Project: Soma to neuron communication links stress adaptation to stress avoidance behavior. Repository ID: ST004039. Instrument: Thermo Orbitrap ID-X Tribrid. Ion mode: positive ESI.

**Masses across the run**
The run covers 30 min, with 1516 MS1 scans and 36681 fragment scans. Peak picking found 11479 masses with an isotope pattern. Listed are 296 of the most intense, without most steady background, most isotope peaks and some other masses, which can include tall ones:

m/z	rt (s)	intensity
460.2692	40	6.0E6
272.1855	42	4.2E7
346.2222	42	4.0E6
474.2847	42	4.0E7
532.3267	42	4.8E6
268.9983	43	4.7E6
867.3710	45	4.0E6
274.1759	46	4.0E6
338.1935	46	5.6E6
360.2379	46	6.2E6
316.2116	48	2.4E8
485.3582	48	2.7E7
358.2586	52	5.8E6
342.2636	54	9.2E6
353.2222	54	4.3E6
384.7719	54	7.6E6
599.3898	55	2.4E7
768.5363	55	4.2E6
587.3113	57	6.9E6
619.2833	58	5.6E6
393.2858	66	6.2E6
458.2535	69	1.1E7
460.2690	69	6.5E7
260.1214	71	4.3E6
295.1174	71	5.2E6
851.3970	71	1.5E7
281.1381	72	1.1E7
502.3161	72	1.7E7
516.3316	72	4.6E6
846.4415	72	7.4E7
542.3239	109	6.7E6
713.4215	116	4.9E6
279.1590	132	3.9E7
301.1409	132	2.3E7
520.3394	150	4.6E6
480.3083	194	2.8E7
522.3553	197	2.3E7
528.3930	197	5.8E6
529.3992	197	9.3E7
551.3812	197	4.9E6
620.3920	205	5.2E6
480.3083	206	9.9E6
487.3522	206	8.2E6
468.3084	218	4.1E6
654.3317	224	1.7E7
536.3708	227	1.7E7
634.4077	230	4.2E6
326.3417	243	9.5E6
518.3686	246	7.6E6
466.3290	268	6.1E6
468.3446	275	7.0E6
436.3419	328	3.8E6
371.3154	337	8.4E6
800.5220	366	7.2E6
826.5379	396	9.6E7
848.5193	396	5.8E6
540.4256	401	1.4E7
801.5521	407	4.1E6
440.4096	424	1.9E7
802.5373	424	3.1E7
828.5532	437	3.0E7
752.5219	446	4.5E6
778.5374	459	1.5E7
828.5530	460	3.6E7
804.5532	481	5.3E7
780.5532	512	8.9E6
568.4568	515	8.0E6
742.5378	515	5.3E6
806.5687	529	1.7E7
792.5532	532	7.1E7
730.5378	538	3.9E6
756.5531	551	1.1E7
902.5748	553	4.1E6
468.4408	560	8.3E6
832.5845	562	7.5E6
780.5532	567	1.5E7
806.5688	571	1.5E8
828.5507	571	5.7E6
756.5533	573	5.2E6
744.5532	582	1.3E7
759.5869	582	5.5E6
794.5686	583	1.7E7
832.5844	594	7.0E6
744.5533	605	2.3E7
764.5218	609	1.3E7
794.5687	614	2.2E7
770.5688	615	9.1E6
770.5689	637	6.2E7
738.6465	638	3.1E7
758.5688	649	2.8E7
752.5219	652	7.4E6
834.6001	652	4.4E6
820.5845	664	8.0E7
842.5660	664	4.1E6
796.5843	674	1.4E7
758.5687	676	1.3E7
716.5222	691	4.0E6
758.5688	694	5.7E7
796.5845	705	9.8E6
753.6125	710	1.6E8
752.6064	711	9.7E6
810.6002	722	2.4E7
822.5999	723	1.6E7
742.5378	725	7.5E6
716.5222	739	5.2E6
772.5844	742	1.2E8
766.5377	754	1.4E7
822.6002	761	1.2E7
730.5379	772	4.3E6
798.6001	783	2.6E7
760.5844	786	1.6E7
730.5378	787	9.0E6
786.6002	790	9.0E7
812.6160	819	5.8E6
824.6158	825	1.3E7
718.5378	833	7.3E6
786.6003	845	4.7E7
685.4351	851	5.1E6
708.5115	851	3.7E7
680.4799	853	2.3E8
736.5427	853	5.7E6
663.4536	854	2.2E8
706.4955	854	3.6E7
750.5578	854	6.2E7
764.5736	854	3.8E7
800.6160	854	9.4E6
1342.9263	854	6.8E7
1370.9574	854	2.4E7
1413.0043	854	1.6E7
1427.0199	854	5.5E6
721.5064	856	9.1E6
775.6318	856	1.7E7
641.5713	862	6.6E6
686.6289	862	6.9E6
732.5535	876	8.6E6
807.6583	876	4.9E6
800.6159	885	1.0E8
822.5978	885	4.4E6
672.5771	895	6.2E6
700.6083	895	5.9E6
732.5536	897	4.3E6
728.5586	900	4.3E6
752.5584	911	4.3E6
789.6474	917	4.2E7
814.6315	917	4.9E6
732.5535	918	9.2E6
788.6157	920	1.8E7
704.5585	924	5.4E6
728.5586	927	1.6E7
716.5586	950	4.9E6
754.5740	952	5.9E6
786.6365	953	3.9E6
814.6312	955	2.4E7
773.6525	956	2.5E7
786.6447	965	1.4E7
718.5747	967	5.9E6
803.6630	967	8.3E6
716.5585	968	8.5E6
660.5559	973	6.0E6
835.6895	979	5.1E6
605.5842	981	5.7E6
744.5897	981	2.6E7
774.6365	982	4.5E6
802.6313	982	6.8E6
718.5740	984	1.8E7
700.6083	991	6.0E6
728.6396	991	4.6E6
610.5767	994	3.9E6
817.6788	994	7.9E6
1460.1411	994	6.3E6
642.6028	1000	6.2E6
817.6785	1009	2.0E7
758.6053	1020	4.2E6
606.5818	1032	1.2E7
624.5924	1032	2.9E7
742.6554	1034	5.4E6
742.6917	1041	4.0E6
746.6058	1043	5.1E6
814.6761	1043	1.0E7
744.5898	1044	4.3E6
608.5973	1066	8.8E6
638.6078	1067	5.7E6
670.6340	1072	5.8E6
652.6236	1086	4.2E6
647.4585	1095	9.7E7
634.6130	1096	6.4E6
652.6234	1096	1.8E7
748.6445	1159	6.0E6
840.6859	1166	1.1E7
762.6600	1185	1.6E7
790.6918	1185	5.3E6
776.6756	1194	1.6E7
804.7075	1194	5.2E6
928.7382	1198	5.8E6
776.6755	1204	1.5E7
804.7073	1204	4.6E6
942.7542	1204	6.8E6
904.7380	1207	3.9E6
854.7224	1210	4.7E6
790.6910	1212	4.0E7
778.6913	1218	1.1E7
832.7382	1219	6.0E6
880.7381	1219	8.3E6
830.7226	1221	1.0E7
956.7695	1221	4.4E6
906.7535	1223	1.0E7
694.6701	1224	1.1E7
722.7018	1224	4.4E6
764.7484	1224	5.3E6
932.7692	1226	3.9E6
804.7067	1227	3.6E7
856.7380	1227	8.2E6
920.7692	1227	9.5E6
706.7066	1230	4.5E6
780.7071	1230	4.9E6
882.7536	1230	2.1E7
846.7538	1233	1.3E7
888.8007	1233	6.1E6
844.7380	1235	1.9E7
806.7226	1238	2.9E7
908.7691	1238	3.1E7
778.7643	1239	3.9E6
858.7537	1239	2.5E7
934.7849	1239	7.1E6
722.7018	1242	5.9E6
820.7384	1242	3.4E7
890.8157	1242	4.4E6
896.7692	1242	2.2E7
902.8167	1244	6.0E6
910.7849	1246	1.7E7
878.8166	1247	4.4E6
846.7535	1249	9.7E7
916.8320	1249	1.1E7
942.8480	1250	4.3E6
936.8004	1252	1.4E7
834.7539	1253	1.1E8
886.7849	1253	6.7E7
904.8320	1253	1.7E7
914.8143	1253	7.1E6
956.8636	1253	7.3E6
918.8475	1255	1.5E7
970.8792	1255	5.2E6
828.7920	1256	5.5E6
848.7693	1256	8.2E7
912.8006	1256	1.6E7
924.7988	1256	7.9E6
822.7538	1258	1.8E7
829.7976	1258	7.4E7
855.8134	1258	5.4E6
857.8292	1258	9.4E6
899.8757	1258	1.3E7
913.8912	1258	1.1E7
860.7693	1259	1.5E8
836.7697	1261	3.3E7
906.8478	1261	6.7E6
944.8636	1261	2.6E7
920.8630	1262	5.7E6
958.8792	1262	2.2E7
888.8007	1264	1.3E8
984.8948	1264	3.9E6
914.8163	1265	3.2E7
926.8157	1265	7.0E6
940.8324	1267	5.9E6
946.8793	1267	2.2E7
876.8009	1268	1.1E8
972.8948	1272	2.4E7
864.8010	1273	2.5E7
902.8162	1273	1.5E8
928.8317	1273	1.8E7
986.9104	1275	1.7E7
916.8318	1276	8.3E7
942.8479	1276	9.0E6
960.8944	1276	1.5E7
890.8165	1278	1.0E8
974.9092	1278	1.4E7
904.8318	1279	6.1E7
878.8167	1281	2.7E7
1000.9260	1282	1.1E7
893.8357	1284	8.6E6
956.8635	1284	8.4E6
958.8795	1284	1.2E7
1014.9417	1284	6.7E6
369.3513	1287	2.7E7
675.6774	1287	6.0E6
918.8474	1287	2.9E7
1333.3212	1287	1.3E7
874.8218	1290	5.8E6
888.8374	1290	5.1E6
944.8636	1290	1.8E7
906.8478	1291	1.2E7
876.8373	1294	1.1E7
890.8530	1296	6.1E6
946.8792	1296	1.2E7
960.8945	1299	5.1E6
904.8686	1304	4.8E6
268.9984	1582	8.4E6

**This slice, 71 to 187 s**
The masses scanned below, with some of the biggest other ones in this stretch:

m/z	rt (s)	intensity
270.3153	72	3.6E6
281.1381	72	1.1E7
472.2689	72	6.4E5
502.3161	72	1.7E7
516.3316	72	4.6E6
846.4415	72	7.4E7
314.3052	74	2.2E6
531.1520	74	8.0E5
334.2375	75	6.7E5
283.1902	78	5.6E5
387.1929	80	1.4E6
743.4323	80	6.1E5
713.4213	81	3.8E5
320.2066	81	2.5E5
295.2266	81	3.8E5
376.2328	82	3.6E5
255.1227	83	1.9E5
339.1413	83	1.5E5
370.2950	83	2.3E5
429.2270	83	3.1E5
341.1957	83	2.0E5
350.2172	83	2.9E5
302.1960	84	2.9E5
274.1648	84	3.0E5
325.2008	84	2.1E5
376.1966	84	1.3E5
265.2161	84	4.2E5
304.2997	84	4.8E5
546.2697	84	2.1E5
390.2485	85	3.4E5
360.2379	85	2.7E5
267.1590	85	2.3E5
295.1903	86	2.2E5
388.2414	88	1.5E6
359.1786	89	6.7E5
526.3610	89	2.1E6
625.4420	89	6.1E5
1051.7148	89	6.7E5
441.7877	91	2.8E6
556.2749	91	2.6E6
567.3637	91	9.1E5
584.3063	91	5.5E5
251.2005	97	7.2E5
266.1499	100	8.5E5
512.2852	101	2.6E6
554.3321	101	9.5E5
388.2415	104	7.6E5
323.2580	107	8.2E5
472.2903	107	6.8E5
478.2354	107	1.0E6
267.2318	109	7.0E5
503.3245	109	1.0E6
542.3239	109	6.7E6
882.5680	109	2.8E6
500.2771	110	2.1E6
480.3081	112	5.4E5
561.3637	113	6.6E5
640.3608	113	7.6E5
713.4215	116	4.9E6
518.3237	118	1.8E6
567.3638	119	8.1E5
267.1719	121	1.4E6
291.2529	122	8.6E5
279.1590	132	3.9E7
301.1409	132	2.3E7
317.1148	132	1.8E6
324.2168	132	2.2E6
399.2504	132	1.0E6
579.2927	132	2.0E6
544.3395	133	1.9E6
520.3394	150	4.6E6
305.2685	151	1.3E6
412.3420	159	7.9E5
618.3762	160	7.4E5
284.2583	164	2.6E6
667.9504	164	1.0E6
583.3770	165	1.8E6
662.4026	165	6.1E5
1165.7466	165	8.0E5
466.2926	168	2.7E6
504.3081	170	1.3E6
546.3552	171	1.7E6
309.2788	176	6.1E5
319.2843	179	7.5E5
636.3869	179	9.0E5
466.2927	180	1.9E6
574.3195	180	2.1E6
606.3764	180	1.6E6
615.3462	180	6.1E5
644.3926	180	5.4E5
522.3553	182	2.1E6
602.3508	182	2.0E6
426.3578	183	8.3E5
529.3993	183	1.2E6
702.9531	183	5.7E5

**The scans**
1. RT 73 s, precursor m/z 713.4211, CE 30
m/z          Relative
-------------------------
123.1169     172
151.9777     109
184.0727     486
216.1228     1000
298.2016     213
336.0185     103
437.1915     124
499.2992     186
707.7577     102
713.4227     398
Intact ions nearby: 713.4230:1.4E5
By mass alone: 123.1169 C9H15+. Ranked ion formulas (unconfirmed): C36H61N2O12+, score 0.29. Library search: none.

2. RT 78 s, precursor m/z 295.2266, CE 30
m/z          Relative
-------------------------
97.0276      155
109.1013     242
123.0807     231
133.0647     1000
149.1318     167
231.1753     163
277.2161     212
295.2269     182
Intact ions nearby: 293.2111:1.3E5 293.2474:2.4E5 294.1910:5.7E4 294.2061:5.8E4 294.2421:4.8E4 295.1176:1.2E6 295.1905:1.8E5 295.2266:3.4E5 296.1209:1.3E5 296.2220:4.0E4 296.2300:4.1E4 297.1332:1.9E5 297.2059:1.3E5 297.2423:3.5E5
Best ion formula, uncertain: C18H31O3+. The spectrum may be mixed.
Assigned peaks: 97.0276 = C5H5O2+; 109.1013 = C8H13+; 123.0807 = C8H11O+; 133.0647 = C9H9O+; 149.1318 = C11H17+; 277.2161 = C18H29O2+ (H2O lost); 295.2269 = precursor

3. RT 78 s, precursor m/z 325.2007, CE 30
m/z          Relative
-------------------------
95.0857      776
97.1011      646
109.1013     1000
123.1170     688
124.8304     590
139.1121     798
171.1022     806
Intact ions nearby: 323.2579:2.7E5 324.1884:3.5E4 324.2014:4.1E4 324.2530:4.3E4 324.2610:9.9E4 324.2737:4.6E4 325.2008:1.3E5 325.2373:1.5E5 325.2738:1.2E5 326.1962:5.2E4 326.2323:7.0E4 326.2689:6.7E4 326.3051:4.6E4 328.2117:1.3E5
Best ion formula, uncertain: C18H29O5+. The spectrum may be mixed.
Assigned peaks: 95.0857 = C7H11+; 97.1011 = C7H13+; 109.1013 = C8H13+; 123.1170 = C9H15+; 139.1121 = C9H15O+; 171.1022 = C9H15O3+

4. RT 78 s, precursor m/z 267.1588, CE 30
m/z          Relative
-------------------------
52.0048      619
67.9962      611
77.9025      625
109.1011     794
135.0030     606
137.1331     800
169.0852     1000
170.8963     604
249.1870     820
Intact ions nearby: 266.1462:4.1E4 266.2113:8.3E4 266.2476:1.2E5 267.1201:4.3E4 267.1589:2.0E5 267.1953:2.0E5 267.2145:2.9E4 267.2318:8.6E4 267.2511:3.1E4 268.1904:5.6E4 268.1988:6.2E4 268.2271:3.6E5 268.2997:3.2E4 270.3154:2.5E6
Best ion formula, uncertain: C15H23O4+. Much of the strong signal is not assigned to this ion. The spectrum may be mixed.

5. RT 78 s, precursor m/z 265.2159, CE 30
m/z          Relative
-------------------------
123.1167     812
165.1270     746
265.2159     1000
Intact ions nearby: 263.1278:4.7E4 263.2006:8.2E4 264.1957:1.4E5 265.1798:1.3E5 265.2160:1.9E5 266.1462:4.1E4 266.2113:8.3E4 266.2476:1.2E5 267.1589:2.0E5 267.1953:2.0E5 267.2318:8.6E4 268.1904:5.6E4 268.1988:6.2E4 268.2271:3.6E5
Composition C17H29O2+; not identified further.
Assigned peaks: 123.1167 = C9H15+; 165.1270 = C11H17O+; 265.2159 = precursor

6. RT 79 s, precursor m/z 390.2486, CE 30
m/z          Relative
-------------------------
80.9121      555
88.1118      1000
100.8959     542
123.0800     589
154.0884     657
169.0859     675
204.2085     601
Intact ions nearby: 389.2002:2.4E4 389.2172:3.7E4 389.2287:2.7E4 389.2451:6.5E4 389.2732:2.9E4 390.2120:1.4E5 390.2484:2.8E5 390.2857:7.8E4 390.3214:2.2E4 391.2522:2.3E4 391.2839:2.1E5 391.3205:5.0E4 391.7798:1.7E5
Best ion formula, uncertain: C19H36NO7+. Another ion of the same compound would help confirm this. Much of the strong signal is not assigned to this ion.

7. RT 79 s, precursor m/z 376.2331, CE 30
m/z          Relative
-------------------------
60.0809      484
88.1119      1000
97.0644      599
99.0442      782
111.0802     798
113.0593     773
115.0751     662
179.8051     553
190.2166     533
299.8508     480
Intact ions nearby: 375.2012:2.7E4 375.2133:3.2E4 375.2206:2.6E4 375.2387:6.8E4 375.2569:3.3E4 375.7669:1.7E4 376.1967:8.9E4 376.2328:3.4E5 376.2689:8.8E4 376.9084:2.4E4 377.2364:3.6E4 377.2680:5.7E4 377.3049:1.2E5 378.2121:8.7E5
Best ion formula, uncertain: C18H34NO7+. A better scan would help confirm this.
Assigned peaks: 60.0809 = C3H10N+; 88.1119 = C5H14N+; 97.0644 = C6H9O+; 99.0442 = C5H7O2+; 111.0802 = C7H11O+; 113.0593 = C6H9O2+; 115.0751 = C6H11O2+

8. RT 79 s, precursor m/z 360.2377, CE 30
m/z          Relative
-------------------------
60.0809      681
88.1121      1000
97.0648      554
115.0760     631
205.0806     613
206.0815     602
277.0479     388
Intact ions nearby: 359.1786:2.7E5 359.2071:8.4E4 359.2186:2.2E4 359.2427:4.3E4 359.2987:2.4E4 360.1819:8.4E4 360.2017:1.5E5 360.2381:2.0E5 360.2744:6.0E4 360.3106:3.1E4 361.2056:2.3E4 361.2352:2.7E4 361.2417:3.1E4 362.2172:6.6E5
Best ion formula, uncertain: C18H34NO6+. The spectrum may be mixed.
Assigned peaks: 60.0809 = C3H10N+; 88.1121 = C5H14N+; 97.0648 = C6H9O+; 115.0760 = C6H11O2+

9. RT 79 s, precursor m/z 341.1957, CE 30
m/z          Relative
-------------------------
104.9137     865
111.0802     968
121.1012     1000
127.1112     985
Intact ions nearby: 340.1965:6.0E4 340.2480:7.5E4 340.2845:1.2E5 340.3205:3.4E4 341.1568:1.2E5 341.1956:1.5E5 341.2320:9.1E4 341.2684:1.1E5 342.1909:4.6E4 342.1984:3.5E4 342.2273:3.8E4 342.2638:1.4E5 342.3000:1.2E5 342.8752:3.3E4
Best ion formula, uncertain: C18H29O6+. The spectrum may be mixed.
Assigned peaks: 111.0802 = C7H11O+; 121.1012 = C9H13+; 127.1112 = C8H15O+

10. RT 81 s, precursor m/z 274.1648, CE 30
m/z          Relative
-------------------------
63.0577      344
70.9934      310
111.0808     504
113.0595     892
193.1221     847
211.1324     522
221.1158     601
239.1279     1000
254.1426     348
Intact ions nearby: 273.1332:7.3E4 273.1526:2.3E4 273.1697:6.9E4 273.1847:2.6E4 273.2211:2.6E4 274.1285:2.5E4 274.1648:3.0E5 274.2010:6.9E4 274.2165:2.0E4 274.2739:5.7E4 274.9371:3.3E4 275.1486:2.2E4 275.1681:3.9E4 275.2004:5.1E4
Likely formula C13H20O5 ([M+NH4]+, ion C13H24NO5+).
Assigned peaks: 111.0808 = C7H11O+; 113.0595 = C6H9O2+; 193.1221 = C12H17O2+; 211.1324 = C12H19O3+ (CH5NO2 lost); 239.1279 = C13H19O4+ (H2O + NH3 lost)

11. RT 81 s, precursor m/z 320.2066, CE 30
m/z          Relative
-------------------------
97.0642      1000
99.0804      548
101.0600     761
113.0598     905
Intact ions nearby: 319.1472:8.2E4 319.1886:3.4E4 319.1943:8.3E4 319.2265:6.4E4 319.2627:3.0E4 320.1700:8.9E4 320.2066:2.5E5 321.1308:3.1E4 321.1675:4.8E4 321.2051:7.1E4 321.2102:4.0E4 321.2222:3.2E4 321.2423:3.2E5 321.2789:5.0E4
Composition C15H30NO6+; not identified further.
Assigned peaks: 97.0642 = C6H9O+; 99.0804 = C6H11O+; 101.0600 = C5H9O2+; 113.0598 = C6H9O2+

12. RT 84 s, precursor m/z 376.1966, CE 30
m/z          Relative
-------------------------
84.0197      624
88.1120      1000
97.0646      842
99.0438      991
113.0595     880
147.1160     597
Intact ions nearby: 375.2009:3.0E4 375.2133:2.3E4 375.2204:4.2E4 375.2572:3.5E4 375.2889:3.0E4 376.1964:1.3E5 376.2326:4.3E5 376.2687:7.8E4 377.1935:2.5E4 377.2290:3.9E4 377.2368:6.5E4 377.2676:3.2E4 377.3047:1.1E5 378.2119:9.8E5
Best ion formula, uncertain: C17H30NO8+. The spectrum may be mixed.
Assigned peaks: 88.1120 = C5H14N+; 97.0646 = C6H9O+; 99.0438 = C5H7O2+; 113.0595 = C6H9O2+; 147.1160 = C11H15+

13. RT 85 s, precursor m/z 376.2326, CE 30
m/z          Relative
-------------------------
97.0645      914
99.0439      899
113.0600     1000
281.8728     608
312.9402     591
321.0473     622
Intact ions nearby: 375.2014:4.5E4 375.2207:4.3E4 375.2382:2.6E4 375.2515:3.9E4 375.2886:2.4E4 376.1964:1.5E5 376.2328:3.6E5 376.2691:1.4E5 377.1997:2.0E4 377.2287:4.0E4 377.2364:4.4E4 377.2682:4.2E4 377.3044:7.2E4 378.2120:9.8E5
Best ion formula, uncertain: C18H34NO7+. A better scan would help confirm this.
Assigned peaks: 97.0645 = C6H9O+; 99.0439 = C5H7O2+; 113.0600 = C6H9O2+

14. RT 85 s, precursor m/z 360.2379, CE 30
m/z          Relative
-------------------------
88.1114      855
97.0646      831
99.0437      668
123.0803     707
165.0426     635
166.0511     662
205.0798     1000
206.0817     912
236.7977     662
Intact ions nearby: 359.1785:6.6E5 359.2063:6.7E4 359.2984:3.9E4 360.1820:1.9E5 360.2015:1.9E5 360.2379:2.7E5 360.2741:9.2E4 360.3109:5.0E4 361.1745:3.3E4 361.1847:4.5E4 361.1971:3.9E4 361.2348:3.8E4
Best ion formula, uncertain: C18H34NO6+. A better scan would help confirm this. The spectrum may be mixed.
Assigned peaks: 88.1114 = C5H14N+; 97.0646 = C6H9O+; 99.0437 = C5H7O2+; 123.0803 = C8H11O+; 165.0426 = C8H7NO3+•

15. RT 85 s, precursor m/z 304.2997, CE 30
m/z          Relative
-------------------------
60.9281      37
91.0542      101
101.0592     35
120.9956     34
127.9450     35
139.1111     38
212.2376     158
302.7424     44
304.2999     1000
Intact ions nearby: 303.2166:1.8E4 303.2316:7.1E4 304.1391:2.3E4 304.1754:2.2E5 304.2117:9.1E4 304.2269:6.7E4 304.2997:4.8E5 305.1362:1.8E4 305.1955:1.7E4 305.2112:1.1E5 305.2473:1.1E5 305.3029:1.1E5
Composition C21H38N+; not identified further.
Assigned peaks: 91.0542 = C7H7+; 212.2376 = C14H30N+ (C7H8 lost); 304.2999 = precursor

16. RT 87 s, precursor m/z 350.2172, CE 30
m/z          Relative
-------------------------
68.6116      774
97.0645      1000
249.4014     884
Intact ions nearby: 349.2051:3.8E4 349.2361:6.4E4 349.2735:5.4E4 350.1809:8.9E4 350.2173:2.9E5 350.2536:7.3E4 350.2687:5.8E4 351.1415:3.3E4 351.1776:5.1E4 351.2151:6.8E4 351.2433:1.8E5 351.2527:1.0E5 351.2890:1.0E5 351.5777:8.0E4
Best ion formula, uncertain: C16H32NO7+. A better scan would help confirm this. Much of the strong signal is not assigned to this ion.

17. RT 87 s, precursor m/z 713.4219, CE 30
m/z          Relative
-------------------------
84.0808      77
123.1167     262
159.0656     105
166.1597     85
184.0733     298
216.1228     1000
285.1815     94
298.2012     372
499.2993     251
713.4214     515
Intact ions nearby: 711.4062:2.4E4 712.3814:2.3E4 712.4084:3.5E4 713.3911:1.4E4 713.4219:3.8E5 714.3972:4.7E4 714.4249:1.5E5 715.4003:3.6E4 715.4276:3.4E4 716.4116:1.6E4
By mass alone: 123.1167 C9H15+, 84.0808 C5H10N+. No confident formula. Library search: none.

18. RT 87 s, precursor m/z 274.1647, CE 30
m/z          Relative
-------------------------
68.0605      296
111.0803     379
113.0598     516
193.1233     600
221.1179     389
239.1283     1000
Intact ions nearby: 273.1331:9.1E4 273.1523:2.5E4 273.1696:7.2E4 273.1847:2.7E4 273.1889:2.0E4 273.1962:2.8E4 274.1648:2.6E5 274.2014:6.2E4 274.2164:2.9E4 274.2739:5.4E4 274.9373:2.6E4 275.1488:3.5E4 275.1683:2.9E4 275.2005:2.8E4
Likely formula C13H20O5 ([M+NH4]+, ion C13H24NO5+).
Assigned peaks: 111.0803 = C7H11O+; 113.0598 = C6H9O2+; 239.1283 = C13H19O4+ (H2O + NH3 lost)

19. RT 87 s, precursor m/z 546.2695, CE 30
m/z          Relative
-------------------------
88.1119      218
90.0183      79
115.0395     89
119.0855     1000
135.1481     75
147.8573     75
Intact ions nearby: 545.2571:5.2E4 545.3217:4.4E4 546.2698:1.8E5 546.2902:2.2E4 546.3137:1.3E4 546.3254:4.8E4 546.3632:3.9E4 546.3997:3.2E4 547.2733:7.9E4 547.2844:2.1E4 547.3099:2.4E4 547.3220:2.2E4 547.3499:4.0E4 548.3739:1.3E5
Ranked ion formulas (unconfirmed): C29H40NO9+, score 0.59. If C29H40NO9+: assigned ions: 119.0855 C9H11+, 115.0395 C5H7O3+. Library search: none.

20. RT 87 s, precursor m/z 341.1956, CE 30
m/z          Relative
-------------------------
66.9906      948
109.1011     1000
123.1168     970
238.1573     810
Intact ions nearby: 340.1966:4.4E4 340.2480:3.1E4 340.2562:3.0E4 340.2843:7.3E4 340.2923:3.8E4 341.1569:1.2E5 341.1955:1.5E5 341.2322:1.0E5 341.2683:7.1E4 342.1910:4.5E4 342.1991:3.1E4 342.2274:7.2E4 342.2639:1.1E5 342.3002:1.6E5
Best ion formula, uncertain: C18H29O6+. A better scan would help confirm this. The spectrum may be mixed.
Assigned peaks: 109.1011 = C8H13+; 123.1168 = C9H15+

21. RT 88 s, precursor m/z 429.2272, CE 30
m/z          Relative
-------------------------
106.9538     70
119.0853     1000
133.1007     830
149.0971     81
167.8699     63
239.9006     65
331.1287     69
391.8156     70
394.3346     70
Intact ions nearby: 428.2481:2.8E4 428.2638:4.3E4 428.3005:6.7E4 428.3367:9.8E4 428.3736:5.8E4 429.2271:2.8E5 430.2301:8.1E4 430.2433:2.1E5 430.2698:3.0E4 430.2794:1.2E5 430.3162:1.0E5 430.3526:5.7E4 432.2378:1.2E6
Likely formula C25H32O6 ([M+H]+, ion C25H33O6+).
Assigned peaks: 119.0853 = C9H11+; 133.1007 = C10H13+

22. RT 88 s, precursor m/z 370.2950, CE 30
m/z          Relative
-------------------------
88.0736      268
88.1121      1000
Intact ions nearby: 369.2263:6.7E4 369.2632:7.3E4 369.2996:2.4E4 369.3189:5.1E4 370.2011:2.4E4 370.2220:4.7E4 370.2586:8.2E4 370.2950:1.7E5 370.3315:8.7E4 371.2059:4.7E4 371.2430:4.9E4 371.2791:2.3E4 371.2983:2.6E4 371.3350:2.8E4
Composition C21H40NO4+; not identified further. A better scan would help confirm this. The spectrum may be mixed.
Assigned peaks: 88.1121 = C5H14N+

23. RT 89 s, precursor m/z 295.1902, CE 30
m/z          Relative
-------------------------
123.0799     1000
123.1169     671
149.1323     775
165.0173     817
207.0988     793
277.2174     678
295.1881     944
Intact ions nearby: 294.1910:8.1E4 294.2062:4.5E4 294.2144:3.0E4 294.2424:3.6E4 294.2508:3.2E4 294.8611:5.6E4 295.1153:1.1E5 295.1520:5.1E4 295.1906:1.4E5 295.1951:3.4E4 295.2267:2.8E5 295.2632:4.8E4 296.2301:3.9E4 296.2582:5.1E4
Composition C17H27O4+; not identified further. A better scan would help confirm this. The spectrum may be mixed.
Assigned peaks: 123.0799 = C8H11O+; 123.1169 = C9H15+; 149.1323 = C11H17+; 295.1881 = precursor

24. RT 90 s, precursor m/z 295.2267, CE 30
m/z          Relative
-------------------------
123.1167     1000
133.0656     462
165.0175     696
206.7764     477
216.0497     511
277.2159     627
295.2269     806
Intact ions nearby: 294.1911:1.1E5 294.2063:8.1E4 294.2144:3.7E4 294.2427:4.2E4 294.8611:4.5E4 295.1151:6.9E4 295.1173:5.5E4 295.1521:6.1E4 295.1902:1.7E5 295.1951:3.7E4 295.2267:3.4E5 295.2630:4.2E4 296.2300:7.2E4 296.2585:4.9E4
Best ion formula, uncertain: C18H31O3+. The spectrum may be mixed.

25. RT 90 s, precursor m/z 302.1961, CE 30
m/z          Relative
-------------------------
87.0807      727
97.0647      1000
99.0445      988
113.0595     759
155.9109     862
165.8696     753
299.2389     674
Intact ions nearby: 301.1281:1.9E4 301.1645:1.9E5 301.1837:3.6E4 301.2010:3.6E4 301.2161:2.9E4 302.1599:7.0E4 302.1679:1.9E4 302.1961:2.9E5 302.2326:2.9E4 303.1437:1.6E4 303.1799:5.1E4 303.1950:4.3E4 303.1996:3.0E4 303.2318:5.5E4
Best ion formula, uncertain: C15H28NO5+.
Assigned peaks: 87.0807 = C5H11O+; 97.0647 = C6H9O+; 99.0445 = C5H7O2+; 113.0595 = C6H9O2+

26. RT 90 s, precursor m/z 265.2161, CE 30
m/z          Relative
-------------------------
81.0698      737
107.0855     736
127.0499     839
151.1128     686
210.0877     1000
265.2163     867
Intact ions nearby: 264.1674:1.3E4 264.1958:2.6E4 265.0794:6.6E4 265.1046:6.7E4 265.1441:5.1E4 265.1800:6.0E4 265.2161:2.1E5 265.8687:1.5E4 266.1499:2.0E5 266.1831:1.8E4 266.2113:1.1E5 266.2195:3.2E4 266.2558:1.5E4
Composition C17H29O2+; not identified further. A better scan would help confirm this. The spectrum may be mixed.

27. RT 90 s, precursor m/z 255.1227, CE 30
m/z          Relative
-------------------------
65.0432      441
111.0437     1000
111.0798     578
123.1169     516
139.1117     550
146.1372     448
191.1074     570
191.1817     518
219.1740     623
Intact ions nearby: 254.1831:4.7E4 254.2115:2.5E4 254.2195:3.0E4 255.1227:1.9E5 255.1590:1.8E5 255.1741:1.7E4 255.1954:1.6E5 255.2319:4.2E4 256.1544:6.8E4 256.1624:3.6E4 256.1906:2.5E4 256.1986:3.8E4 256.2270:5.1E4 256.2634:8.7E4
Best ion formula, uncertain: C13H19O5+. A better scan would help confirm this. The spectrum may be mixed.
Assigned peaks: 111.0437 = C6H7O2+; 111.0798 = C7H11O+; 123.1169 = C9H15+; 139.1117 = C9H15O+

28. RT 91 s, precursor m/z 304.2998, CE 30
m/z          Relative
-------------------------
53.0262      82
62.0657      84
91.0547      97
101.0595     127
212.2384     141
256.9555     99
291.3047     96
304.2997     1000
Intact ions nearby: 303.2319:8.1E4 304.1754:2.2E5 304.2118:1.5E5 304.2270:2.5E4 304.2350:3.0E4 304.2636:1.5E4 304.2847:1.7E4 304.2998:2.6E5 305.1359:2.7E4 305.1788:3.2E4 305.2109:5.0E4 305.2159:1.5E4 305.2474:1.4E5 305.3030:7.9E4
Best ion formula, uncertain: C21H38N+. The spectrum may be mixed.

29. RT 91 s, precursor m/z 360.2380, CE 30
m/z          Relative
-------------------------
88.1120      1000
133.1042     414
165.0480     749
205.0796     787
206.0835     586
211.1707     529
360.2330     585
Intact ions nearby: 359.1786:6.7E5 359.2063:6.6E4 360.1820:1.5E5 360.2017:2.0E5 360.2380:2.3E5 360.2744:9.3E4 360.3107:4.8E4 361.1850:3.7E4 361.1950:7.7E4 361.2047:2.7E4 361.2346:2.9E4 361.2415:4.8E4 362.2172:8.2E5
Best ion formula, uncertain: C18H34NO6+. A better scan would help confirm this. The spectrum may be mixed.

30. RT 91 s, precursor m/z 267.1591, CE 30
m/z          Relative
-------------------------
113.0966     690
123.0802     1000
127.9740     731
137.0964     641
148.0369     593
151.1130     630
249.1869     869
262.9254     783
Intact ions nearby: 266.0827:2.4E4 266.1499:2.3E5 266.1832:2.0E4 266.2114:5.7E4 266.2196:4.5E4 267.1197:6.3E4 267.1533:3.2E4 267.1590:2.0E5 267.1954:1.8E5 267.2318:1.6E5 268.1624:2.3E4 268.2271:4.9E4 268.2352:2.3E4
Best ion formula, uncertain: C15H23O4+. Much of the strong signal is not assigned to this ion. The spectrum may be mixed.

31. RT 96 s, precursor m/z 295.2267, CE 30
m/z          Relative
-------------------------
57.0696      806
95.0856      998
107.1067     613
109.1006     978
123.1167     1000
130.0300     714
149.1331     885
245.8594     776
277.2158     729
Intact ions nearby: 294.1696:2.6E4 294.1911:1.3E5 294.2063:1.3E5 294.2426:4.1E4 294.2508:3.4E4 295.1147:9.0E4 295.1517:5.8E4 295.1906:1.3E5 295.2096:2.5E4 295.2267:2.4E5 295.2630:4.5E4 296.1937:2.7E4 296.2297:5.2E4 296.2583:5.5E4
Composition C18H31O3+; not identified further.
Assigned peaks: 57.0696 = C4H9+; 95.0856 = C7H11+; 109.1006 = C8H13+; 123.1167 = C9H15+; 149.1331 = C11H17+; 277.2158 = C18H29O2+ (H2O lost)

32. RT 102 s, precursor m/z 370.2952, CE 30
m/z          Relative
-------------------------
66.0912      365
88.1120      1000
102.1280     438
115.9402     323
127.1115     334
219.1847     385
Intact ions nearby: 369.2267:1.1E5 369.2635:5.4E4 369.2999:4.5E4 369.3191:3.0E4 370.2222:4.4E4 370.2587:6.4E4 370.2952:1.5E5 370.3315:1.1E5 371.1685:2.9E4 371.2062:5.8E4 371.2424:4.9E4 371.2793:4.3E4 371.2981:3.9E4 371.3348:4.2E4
Best ion formula, uncertain: C21H40NO4+. A better scan would help confirm this. The spectrum may be mixed.
Assigned peaks: 88.1120 = C5H14N+; 102.1280 = C6H16N+; 127.1115 = C8H15O+

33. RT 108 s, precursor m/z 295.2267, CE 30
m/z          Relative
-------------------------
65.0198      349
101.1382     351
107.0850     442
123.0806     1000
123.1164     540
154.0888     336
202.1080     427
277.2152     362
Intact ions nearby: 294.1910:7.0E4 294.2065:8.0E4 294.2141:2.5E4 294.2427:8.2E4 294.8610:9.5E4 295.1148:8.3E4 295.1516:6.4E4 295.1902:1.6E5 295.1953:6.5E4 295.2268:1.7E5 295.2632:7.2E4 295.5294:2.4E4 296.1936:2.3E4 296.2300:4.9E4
Composition C18H31O3+; not identified further.
Assigned peaks: 107.0850 = C8H11+; 123.0806 = C8H11O+; 123.1164 = C9H15+; 277.2152 = C18H29O2+ (H2O lost)

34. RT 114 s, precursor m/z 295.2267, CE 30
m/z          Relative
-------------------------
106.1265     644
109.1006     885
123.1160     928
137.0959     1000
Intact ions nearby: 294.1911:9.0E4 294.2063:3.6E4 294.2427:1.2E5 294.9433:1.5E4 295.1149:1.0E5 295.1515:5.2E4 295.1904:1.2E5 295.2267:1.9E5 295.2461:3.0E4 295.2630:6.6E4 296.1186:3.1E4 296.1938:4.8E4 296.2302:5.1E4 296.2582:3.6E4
Composition C18H31O3+; not identified further.
Assigned peaks: 109.1006 = C8H13+; 123.1160 = C9H15+; 137.0959 = C9H13O+

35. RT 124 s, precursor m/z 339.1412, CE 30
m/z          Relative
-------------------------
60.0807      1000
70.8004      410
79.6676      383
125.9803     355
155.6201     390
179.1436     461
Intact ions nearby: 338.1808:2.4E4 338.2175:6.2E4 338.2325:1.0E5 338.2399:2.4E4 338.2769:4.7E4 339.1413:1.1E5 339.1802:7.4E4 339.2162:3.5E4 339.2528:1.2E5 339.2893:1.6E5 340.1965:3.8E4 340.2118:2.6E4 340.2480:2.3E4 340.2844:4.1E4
Composition C15H24NaO7+; not identified further. Another ion of the same compound would help confirm this. Much of the strong signal is not assigned to this ion. The spectrum may be mixed.

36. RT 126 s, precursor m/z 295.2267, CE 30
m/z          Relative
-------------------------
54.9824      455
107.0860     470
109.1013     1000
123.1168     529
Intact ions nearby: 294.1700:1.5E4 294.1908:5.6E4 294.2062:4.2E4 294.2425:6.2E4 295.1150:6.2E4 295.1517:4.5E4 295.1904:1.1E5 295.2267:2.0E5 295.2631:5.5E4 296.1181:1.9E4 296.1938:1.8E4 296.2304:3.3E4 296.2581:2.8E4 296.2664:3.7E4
Composition C18H31O3+; not identified further.
Assigned peaks: 107.0860 = C8H11+; 109.1013 = C8H13+; 123.1168 = C9H15+

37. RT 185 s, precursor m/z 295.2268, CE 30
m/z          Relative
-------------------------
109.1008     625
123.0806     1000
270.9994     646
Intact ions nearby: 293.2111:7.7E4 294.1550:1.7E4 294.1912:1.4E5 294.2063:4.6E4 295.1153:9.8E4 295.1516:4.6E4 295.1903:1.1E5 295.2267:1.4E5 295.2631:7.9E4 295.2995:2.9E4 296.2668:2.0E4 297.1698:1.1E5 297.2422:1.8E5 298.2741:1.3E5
Best ion formula, uncertain: C18H31O3+. The spectrum may be mixed.
Assigned peaks: 109.1008 = C8H13+; 123.0806 = C8H11O+

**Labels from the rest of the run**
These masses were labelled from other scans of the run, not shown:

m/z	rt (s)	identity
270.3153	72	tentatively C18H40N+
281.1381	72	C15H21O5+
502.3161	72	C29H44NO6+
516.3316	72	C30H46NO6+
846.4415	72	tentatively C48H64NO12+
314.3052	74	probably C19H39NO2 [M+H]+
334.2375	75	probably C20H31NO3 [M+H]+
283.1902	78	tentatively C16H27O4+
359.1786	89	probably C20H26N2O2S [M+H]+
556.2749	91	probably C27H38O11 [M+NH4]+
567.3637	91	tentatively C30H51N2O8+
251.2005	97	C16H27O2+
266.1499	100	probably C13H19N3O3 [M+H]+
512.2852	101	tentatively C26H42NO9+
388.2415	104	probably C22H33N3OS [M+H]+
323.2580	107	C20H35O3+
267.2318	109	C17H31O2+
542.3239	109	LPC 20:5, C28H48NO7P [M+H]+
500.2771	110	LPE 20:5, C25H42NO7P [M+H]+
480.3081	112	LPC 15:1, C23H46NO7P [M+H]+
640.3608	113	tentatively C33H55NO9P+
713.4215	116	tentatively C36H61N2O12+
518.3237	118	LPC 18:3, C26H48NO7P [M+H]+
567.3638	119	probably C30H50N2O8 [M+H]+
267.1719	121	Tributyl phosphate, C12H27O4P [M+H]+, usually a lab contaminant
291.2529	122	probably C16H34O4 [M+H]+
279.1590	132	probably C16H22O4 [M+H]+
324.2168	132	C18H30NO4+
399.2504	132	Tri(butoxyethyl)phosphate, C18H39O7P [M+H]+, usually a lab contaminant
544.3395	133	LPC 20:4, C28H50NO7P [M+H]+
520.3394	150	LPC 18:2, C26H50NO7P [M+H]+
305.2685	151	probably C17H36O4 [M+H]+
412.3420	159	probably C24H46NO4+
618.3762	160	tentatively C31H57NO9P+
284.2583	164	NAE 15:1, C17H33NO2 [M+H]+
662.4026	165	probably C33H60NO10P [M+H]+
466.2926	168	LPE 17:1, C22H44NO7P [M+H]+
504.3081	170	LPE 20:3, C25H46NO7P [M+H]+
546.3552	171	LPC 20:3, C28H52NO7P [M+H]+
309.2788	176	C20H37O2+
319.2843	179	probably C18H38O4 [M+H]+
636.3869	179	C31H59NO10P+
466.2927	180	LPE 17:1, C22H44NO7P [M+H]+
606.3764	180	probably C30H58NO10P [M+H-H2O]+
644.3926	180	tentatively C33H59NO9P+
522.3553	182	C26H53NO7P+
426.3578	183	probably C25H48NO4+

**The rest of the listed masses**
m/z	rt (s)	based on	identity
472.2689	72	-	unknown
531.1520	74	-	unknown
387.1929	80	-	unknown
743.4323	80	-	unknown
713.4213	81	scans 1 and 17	unknown
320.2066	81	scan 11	C15H30NO6+
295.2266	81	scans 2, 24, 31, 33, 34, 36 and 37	tentatively C18H31O3+ (the spectrum may be mixed)
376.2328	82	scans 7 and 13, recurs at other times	tentatively C18H34NO7+ (perhaps background, or a peak's tail)
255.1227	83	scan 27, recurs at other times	tentatively C13H19O5+ (the spectrum may be mixed) (perhaps background, or a peak's tail)
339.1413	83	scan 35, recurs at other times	probably C15H24NaO7+ (the spectrum may be mixed) (perhaps background, or a peak's tail)
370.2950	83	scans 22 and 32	probably C21H40NO4+ (the spectrum may be mixed)
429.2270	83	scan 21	probably C25H32O6 [M+H]+
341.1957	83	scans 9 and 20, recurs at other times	tentatively C18H29O6+ (the spectrum may be mixed) (perhaps background, or a peak's tail)
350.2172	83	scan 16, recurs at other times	tentatively C16H32NO7+ (the spectrum may be mixed) (perhaps background, or a peak's tail)
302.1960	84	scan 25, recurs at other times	tentatively C15H28NO5+ (perhaps background, or a peak's tail)
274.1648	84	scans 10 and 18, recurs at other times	probably C13H20O5 [M+NH4]+ (perhaps background, or a peak's tail)
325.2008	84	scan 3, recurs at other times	tentatively C18H29O5+ (the spectrum may be mixed) (perhaps background, or a peak's tail)
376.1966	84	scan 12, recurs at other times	tentatively C17H30NO8+ (the spectrum may be mixed) (perhaps background, or a peak's tail)
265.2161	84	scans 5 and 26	C17H29O2+
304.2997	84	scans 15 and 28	C21H38N+
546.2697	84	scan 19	unknown
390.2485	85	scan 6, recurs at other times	tentatively C19H36NO7+ (the spectrum may be mixed) (perhaps background, or a peak's tail)
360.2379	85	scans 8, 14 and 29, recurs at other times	tentatively C18H34NO6+ (the spectrum may be mixed) (perhaps background, or a peak's tail)
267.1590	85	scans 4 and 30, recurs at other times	tentatively C15H23O4+ (the spectrum may be mixed) (perhaps background, or a peak's tail)
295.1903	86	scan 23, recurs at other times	probably C17H27O4+ (the spectrum may be mixed) (perhaps background, or a peak's tail)
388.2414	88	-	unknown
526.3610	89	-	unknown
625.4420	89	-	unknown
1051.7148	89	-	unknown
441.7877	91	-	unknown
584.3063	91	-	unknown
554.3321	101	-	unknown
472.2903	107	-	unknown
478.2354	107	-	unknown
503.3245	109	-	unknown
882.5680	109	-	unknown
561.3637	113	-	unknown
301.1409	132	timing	probably [M+Na]+ of the molecule that gives 279.1590 (C16H22O4)
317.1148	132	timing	probably [M+K]+ of the molecule that gives 279.1590 (C16H22O4)
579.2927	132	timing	probably [2M+Na]+ of the molecule that gives 279.1590 (C16H22O4)
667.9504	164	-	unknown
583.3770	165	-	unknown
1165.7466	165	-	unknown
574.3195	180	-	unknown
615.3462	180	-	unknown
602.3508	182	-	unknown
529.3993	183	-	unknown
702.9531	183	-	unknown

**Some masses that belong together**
- At 132 s, 4 masses probably come from one molecule, C16H22O4: 279.1590 [M+H]+, 301.1409 [M+Na]+, 317.1148 [M+K]+ and 579.2927 [2M+Na]+.